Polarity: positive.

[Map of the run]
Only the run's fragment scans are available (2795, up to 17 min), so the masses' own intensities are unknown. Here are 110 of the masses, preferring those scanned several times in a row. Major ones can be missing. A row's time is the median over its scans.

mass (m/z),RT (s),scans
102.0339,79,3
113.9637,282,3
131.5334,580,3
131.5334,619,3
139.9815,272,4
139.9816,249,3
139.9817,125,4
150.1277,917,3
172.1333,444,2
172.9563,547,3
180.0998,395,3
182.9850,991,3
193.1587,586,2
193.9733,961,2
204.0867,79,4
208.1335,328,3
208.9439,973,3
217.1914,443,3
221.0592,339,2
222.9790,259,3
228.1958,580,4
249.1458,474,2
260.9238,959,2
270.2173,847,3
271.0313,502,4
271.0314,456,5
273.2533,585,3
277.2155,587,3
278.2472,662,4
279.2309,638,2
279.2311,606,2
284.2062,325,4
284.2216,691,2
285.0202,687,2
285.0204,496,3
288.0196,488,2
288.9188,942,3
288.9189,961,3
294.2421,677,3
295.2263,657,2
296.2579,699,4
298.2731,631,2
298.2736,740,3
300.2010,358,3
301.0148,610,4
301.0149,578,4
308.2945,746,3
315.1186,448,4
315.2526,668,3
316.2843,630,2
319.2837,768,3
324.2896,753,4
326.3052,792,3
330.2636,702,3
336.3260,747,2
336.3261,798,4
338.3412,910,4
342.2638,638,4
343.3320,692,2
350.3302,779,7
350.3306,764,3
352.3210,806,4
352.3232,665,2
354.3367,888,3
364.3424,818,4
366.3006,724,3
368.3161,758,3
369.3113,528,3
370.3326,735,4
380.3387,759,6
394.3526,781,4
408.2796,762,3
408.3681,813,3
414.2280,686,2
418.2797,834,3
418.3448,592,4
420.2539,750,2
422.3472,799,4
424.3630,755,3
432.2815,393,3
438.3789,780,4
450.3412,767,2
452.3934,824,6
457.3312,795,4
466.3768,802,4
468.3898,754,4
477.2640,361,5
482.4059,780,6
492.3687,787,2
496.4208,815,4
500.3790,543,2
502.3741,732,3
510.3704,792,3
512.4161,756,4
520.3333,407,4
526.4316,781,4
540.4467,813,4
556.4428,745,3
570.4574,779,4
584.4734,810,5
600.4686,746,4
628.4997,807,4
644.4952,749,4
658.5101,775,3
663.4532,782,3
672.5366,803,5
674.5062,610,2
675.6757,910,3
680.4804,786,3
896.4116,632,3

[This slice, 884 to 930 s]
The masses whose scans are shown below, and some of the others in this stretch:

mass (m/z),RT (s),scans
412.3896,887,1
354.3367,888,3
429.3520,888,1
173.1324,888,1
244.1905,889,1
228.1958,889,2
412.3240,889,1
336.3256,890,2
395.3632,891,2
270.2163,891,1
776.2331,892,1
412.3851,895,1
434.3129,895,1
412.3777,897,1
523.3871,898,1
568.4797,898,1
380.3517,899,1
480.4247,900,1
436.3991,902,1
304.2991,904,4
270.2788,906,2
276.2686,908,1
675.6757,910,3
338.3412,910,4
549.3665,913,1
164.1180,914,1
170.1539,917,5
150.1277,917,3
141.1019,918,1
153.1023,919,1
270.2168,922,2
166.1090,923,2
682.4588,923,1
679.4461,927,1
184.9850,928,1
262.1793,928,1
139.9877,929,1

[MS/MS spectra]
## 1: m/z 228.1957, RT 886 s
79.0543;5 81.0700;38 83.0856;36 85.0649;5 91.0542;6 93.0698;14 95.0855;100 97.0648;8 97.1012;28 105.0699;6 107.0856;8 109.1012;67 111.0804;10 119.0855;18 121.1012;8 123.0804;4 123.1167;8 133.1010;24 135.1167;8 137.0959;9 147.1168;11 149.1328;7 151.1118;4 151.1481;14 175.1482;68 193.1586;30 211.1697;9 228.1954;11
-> Ion formula C13H26NO2+; adduct and structure open. Confidence 1.00. Likely class: Fatty Acyls.
Peaks:
79.0543: C6H7+
81.0700: C6H9+
83.0856: C6H11+
85.0649: C5H9O+
91.0542: C7H7+
93.0698: C7H9+
95.0855: C7H11+
97.0648: C6H9O+
97.1012: C7H13+
105.0699: C8H9+
107.0856: C8H11+
109.1012: C8H13+
111.0804: C7H11O+
119.0855: C9H11+
121.1012: C9H13+
123.0804: C8H11O+
123.1167: C9H15+
133.1010: C10H13+
135.1167: C10H15+
147.1168: C11H15+
149.1328: C11H17+
151.1118: C10H15O+
151.1481: C11H19+ loss of C2H7NO2
175.1482: C13H19+ loss of 2 H2O + NH3
193.1586: C13H21O+ loss of H2O + NH3
211.1697: C13H23O2+ loss of NH3
228.1954: C13H26NO2+ precursor

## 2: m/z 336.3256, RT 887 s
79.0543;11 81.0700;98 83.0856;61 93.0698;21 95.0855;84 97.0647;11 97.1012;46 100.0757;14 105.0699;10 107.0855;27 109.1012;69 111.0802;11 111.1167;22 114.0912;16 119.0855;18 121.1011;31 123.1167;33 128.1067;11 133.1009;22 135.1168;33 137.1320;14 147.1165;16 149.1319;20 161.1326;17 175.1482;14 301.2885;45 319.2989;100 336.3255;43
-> Ion formula C22H42NO+; adduct and structure open. Confidence 0.99.
Peaks:
79.0543: C6H7+
81.0700: C6H9+
83.0856: C6H11+
93.0698: C7H9+
95.0855: C7H11+
97.0647: C6H9O+
97.1012: C7H13+
100.0757: C5H10NO+
105.0699: C8H9+
107.0855: C8H11+
109.1012: C8H13+
111.0802: C7H11O+
111.1167: C8H15+
114.0912: C6H12NO+
119.0855: C9H11+
121.1011: C9H13+
123.1167: C9H15+
128.1067: C7H14NO+
133.1009: C10H13+
135.1168: C10H15+
137.1320: C10H17+
147.1165: C11H15+
149.1319: C11H17+
161.1326: C12H17+
175.1482: C13H19+
301.2885: C22H37+ loss of H2O + NH3
319.2989: C22H39O+ loss of NH3
336.3255: C22H42NO+ precursor

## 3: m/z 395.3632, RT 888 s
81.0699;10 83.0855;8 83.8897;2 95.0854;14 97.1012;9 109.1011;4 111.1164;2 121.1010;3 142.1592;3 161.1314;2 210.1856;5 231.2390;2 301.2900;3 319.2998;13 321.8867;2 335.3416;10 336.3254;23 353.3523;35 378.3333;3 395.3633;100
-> Ion formula C24H47N2O2+; adduct and structure open. Confidence 0.95.
Peaks:
81.0699: C6H9+
83.0855: C6H11+
95.0854: C7H11+
97.1012: C7H13+
109.1011: C8H13+
111.1164: C8H15+
121.1010: C9H13+
142.1592: C9H20N+
210.1856: C13H24NO+
301.2900: C22H37+
319.2998: C22H39O+ loss of C2H8N2O
335.3416: C22H43N2+ loss of C2H4O2
336.3254: C22H42NO+ loss of C2H5NO
353.3523: C22H45N2O+ loss of C2H2O
395.3633: C24H47N2O2+ precursor

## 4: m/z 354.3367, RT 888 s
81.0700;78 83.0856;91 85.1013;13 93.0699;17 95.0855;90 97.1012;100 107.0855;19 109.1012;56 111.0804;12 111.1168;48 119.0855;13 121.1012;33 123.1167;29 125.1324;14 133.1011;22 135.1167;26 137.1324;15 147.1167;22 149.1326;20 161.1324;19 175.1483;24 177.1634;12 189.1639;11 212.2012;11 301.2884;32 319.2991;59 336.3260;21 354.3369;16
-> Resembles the [M+H]+ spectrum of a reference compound (NCCCCCCCCCCCCCCCC(=O)C1CCCCC1, m/z 338.3417); the precursor differs by +O. Likely C22H43NO2, observed as [M+H]+. The formula is firmer than the structure.
Peaks:
81.0700: C6H9+
83.0856: C6H11+
85.1013: C6H13+
93.0699: C7H9+
95.0855: C7H11+
97.1012: C7H13+
107.0855: C8H11+
109.1012: C8H13+
111.0804: C7H11O+
111.1168: C8H15+
121.1012: C9H13+
123.1167: C9H15+
125.1324: C9H17+
135.1167: C10H15+
149.1326: C11H17+
319.2991: C22H39O+ loss of H2O + NH3
354.3369: C22H44NO2+ precursor

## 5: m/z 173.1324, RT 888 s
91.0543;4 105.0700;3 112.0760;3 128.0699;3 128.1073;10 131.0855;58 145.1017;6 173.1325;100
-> Ion formula C13H17+; adduct and structure open. Confidence 0.99.
Peaks:
91.0543: C7H7+ loss of C6H10
105.0700: C8H9+ loss of C5H8
131.0855: C10H11+ loss of C3H6
145.1017: C11H13+ loss of C2H4
173.1325: C13H17+ precursor
Candidates for C13H18O [M+H-H2O]+, with the chance of each:
2-(5,6,7,8-tetrahydronaphthalen-2-yl)propan-2-ol, CC(C)(O)c1ccc2c(c1)CCCC2 (0.14)
2-methyl-6-propan-2-yl-2,3-dihydro-1H-inden-1-ol, CC(C)c1ccc2c(c1)C(O)C(C)C2 (0.04)
2-(5,6,7,8-tetrahydronaphthalen-1-yl)propan-2-ol, CC(C)(O)c1cccc2c1CCCC2 (0.03)
other (0.79)

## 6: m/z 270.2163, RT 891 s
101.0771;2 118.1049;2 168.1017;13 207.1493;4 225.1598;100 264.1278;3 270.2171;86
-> Ion C14H28N3O2+, likely [M+H]+ of C14H27N3O2; structure open. Confidence 0.88.
Peaks:
168.1017: C9H14NO2+
207.1493: C12H19N2O+
225.1598: C12H21N2O2+ loss of C2H7N
270.2171: C14H28N3O2+ precursor

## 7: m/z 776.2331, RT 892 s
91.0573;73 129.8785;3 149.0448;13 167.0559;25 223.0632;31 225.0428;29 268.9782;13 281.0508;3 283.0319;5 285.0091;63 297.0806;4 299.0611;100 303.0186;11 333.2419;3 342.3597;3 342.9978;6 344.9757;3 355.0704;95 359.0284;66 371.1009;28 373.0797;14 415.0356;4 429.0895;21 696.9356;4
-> Likely siloxane background ion. Confidence 0.95.

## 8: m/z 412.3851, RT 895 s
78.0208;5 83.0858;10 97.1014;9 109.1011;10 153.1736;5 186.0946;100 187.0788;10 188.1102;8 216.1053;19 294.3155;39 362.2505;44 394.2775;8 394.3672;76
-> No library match. No formula scored well. By mass alone: 109.1011 C8H13+, 97.1014 C7H13+, 83.0858 C6H11+.

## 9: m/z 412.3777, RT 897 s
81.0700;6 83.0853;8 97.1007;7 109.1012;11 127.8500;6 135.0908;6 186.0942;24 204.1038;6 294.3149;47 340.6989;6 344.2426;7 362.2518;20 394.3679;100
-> Ion formula C25H50NO3+; adduct and structure open. Confidence 0.97.
Peaks:
81.0700: C6H9+
83.0853: C6H11+
97.1007: C7H13+
109.1012: C8H13+
294.3149: C20H40N+
394.3679: C25H48NO2+ loss of H2O

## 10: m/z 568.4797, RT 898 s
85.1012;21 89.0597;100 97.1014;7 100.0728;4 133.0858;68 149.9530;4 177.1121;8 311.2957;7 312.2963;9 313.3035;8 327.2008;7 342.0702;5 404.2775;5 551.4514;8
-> Tentatively CCCCCCCCCCCCCCCCOCCOCCOCCOCCOCCOCCOCCO or a related isomer (C30H62O8, [M+NH4]+). Confidence 0.68.
Peaks:
85.1012: C6H13+
97.1014: C7H13+
311.2957: C20H39O2+
327.2008: C14H31O8+
551.4514: C30H63O8+ loss of NH3

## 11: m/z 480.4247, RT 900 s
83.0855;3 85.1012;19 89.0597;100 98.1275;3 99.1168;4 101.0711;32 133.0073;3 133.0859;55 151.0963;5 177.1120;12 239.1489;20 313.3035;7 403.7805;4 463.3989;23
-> Tentatively 2-[2-[2-[2-(2-hexadecoxyethoxy)ethoxy]ethoxy]ethoxy]ethanol, CCCCCCCCCCCCCCCCOCCOCCOCCOCCOCCO or a related isomer (C26H54O6, [M+NH4]+). Confidence 0.59. Likely class: Organooxygen compounds. This scan alone may not settle the call.
Peaks:
85.1012: C6H13+
151.0963: C6H15O4+
239.1489: C10H23O6+
463.3989: C26H55O6+ loss of NH3

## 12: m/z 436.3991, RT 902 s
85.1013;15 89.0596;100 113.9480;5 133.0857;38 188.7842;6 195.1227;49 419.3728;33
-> Likely 2-[2-[2-(2-hexadecoxyethoxy)ethoxy]ethoxy]ethanol, CCCCCCCCCCCCCCCCOCCOCCOCCOCCO or a close isomer (C24H50O5, [M+NH4]+). Confidence 0.72. Likely class: Organooxygen compounds.
Peaks:
85.1013: C6H13+
195.1227: C8H19O5+
419.3728: C24H51O5+ loss of NH3

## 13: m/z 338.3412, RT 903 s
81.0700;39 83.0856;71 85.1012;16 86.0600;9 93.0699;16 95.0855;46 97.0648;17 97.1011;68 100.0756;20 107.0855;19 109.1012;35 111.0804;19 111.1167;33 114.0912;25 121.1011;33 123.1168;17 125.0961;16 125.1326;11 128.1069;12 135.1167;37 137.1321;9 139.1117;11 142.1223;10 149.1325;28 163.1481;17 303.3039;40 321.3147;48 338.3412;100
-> Ion formula C22H44NO+; adduct and structure open. Confidence 1.00. Likely class: Fatty Acyls. Possibly formed in the source.
Peaks:
81.0700: C6H9+
83.0856: C6H11+
85.1012: C6H13+
86.0600: C4H8NO+
93.0699: C7H9+
95.0855: C7H11+
97.0648: C6H9O+
97.1011: C7H13+
100.0756: C5H10NO+
107.0855: C8H11+
109.1012: C8H13+
111.0804: C7H11O+
111.1167: C8H15+
114.0912: C6H12NO+
121.1011: C9H13+
123.1168: C9H15+
125.0961: C8H13O+
125.1326: C9H17+
128.1069: C7H14NO+
135.1167: C10H15+
137.1321: C10H17+
139.1117: C9H15O+
142.1223: C8H16NO+
149.1325: C11H17+
163.1481: C12H19+
303.3039: C22H39+ loss of H2O + NH3
321.3147: C22H41O+ loss of NH3
338.3412: C22H44NO+ precursor

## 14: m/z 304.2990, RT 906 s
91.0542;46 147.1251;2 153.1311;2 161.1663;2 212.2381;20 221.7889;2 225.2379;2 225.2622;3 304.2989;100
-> Ion formula C21H38N+; adduct and structure open. Confidence 1.00. Likely class: Benzene and substituted derivatives.
Peaks:
91.0542: C7H7+
212.2381: C14H30N+ loss of C7H8
304.2989: C21H38N+ precursor

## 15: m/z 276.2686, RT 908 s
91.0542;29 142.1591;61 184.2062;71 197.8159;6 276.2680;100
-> [M]+ of C19H34N; best candidate, uncertain: Benzyl-tributylammonium, CCCC[N+](CCCC)(CCCC)Cc1ccccc1. Confidence 0.59. Likely class: Benzene and substituted derivatives.
Peaks:
91.0542: C7H7+
142.1591: C9H20N+
184.2062: C12H26N+ loss of C7H8
276.2680: C19H34N+ precursor
Candidates for C19H34N [M]+, with the chance of each:
Benzyl-tributylammonium, CCCC[N+](CCCC)(CCCC)Cc1ccccc1 (0.59)
other (0.41)

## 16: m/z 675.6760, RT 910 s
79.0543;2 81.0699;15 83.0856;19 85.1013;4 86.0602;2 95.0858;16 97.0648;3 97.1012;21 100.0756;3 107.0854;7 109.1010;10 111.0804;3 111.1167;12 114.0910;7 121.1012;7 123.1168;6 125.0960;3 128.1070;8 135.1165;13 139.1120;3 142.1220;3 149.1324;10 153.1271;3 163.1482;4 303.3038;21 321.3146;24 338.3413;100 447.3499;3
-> Ion formula C44H87N2O2+; adduct and structure open. Confidence 0.99. Likely class: Fatty Acyls.
Peaks:
81.0699: C6H9+
83.0856: C6H11+
95.0858: C7H11+
97.1012: C7H13+
107.0854: C8H11+
109.1010: C8H13+
111.1167: C8H15+
114.0910: C6H12NO+
121.1012: C9H13+
123.1168: C9H15+
128.1070: C7H14NO+
135.1165: C10H15+
149.1324: C11H17+
303.3038: C22H39+
321.3146: C22H41O+
338.3413: C22H44NO+

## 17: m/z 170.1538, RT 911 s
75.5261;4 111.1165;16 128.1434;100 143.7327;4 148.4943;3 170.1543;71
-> Ion C10H20NO+, likely [M+H]+ of C10H19NO; structure open. Confidence 0.92.
Peaks:
111.1165: C8H15+ loss of C2H5NO
128.1434: C8H18N+ loss of C2H2O
170.1543: C10H20NO+ precursor

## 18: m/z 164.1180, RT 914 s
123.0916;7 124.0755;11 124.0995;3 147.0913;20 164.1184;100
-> Ion formula C9H14N3+; adduct and structure open. Confidence 1.00.
Peaks:
123.0916: C7H11N2+ loss of C2H3N
147.0913: C9H11N2+ loss of NH3
164.1184: C9H14N3+ precursor

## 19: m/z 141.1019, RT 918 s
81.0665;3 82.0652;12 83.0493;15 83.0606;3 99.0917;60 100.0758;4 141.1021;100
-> Ion C7H13N2O+, likely [M+H]+ of C7H12N2O; structure open. Confidence 0.99.
Peaks:
82.0652: C5H8N+ loss of C2H5NO
83.0493: C5H7O+ loss of C2H6N2
83.0606: C4H7N2+ loss of C3H6O
99.0917: C5H11N2+ loss of C2H2O
100.0758: C5H10NO+ loss of C2H3N
141.1021: C7H13N2O+ precursor

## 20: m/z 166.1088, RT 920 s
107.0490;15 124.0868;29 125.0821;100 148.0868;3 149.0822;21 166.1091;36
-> Ion formula C7H12N5+; adduct and structure open. Confidence 1.00.
Peaks:
124.0868: C6H10N3+ loss of CH2N2
125.0821: C5H9N4+ loss of C2H3N
149.0822: C7H9N4+ loss of NH3
166.1091: C7H12N5+ precursor

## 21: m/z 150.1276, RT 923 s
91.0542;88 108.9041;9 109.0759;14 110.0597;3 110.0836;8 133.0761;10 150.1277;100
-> Ion formula C10H16N+; adduct and structure open. Confidence 1.00. Likely class: Benzene and substituted derivatives.
Peaks:
91.0542: C7H7+ loss of C3H9N
150.1277: C10H16N+ precursor

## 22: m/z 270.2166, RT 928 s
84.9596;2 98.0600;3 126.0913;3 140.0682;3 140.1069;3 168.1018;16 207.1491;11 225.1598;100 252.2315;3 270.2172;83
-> Ion C14H28N3O2+, likely [M+H]+ of C14H27N3O2; structure open. Confidence 0.90.
Peaks:
168.1018: C9H14NO2+
207.1491: C12H19N2O+
225.1598: C12H21N2O2+ loss of C2H7N
270.2172: C14H28N3O2+ precursor

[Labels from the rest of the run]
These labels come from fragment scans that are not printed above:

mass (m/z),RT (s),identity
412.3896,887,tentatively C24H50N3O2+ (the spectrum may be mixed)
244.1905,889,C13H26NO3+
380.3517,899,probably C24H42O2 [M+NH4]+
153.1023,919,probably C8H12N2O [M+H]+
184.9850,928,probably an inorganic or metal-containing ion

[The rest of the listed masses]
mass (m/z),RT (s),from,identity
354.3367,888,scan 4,probably C22H43NO2 [M+H]+
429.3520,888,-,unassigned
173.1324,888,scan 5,C13H17+
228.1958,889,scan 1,C13H26NO2+
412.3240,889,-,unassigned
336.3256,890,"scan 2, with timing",probably [M+H-H2O]+ of the molecule that gives 354.3367 (C22H43NO2)
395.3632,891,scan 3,C24H47N2O2+
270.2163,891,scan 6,probably C14H27N3O2 [M+H]+
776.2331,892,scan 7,probably a siloxane background ion
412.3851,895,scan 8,unassigned
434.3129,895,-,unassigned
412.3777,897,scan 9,C25H50NO3+
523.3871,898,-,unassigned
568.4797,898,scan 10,"tentatively CCCCCCCCCCCCCCCCOCCOCCOCCOCCOCCOCCOCCO or an isomer, C30H62O8 [M+NH4]+, usually a lab contaminant"
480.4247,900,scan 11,"tentatively 2-[2-[2-[2-(2-hexadecoxyethoxy)ethoxy]ethoxy]ethoxy]ethanol or an isomer, C26H54O6 [M+NH4]+, usually a lab contaminant"
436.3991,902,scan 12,"likely 2-[2-[2-(2-hexadecoxyethoxy)ethoxy]ethoxy]ethanol or an isomer, C24H50O5 [M+NH4]+, usually a lab contaminant"
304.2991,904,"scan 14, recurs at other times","C21H38N+ (perhaps background, or a peak's tail)"
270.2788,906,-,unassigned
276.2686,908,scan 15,"tentatively Benzyl-tributylammonium, C19H34N [M]+, usually a lab contaminant"
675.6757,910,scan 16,C44H87N2O2+
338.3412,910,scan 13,C22H44NO+
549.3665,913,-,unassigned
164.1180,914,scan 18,C9H14N3+
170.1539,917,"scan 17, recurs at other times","probably C10H19NO [M+H]+ (perhaps background, or a peak's tail)"
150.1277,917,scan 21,C10H16N+
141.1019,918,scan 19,probably C7H12N2O [M+H]+
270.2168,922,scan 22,probably C14H27N3O2 [M+H]+
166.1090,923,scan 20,C7H12N5+
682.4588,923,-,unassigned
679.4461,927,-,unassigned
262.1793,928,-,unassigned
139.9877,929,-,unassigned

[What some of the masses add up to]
- At 888 s, 2 masses probably come from one molecule, C22H43NO2: 354.3367 [M+H]+ and 336.3256 [M+H-H2O]+.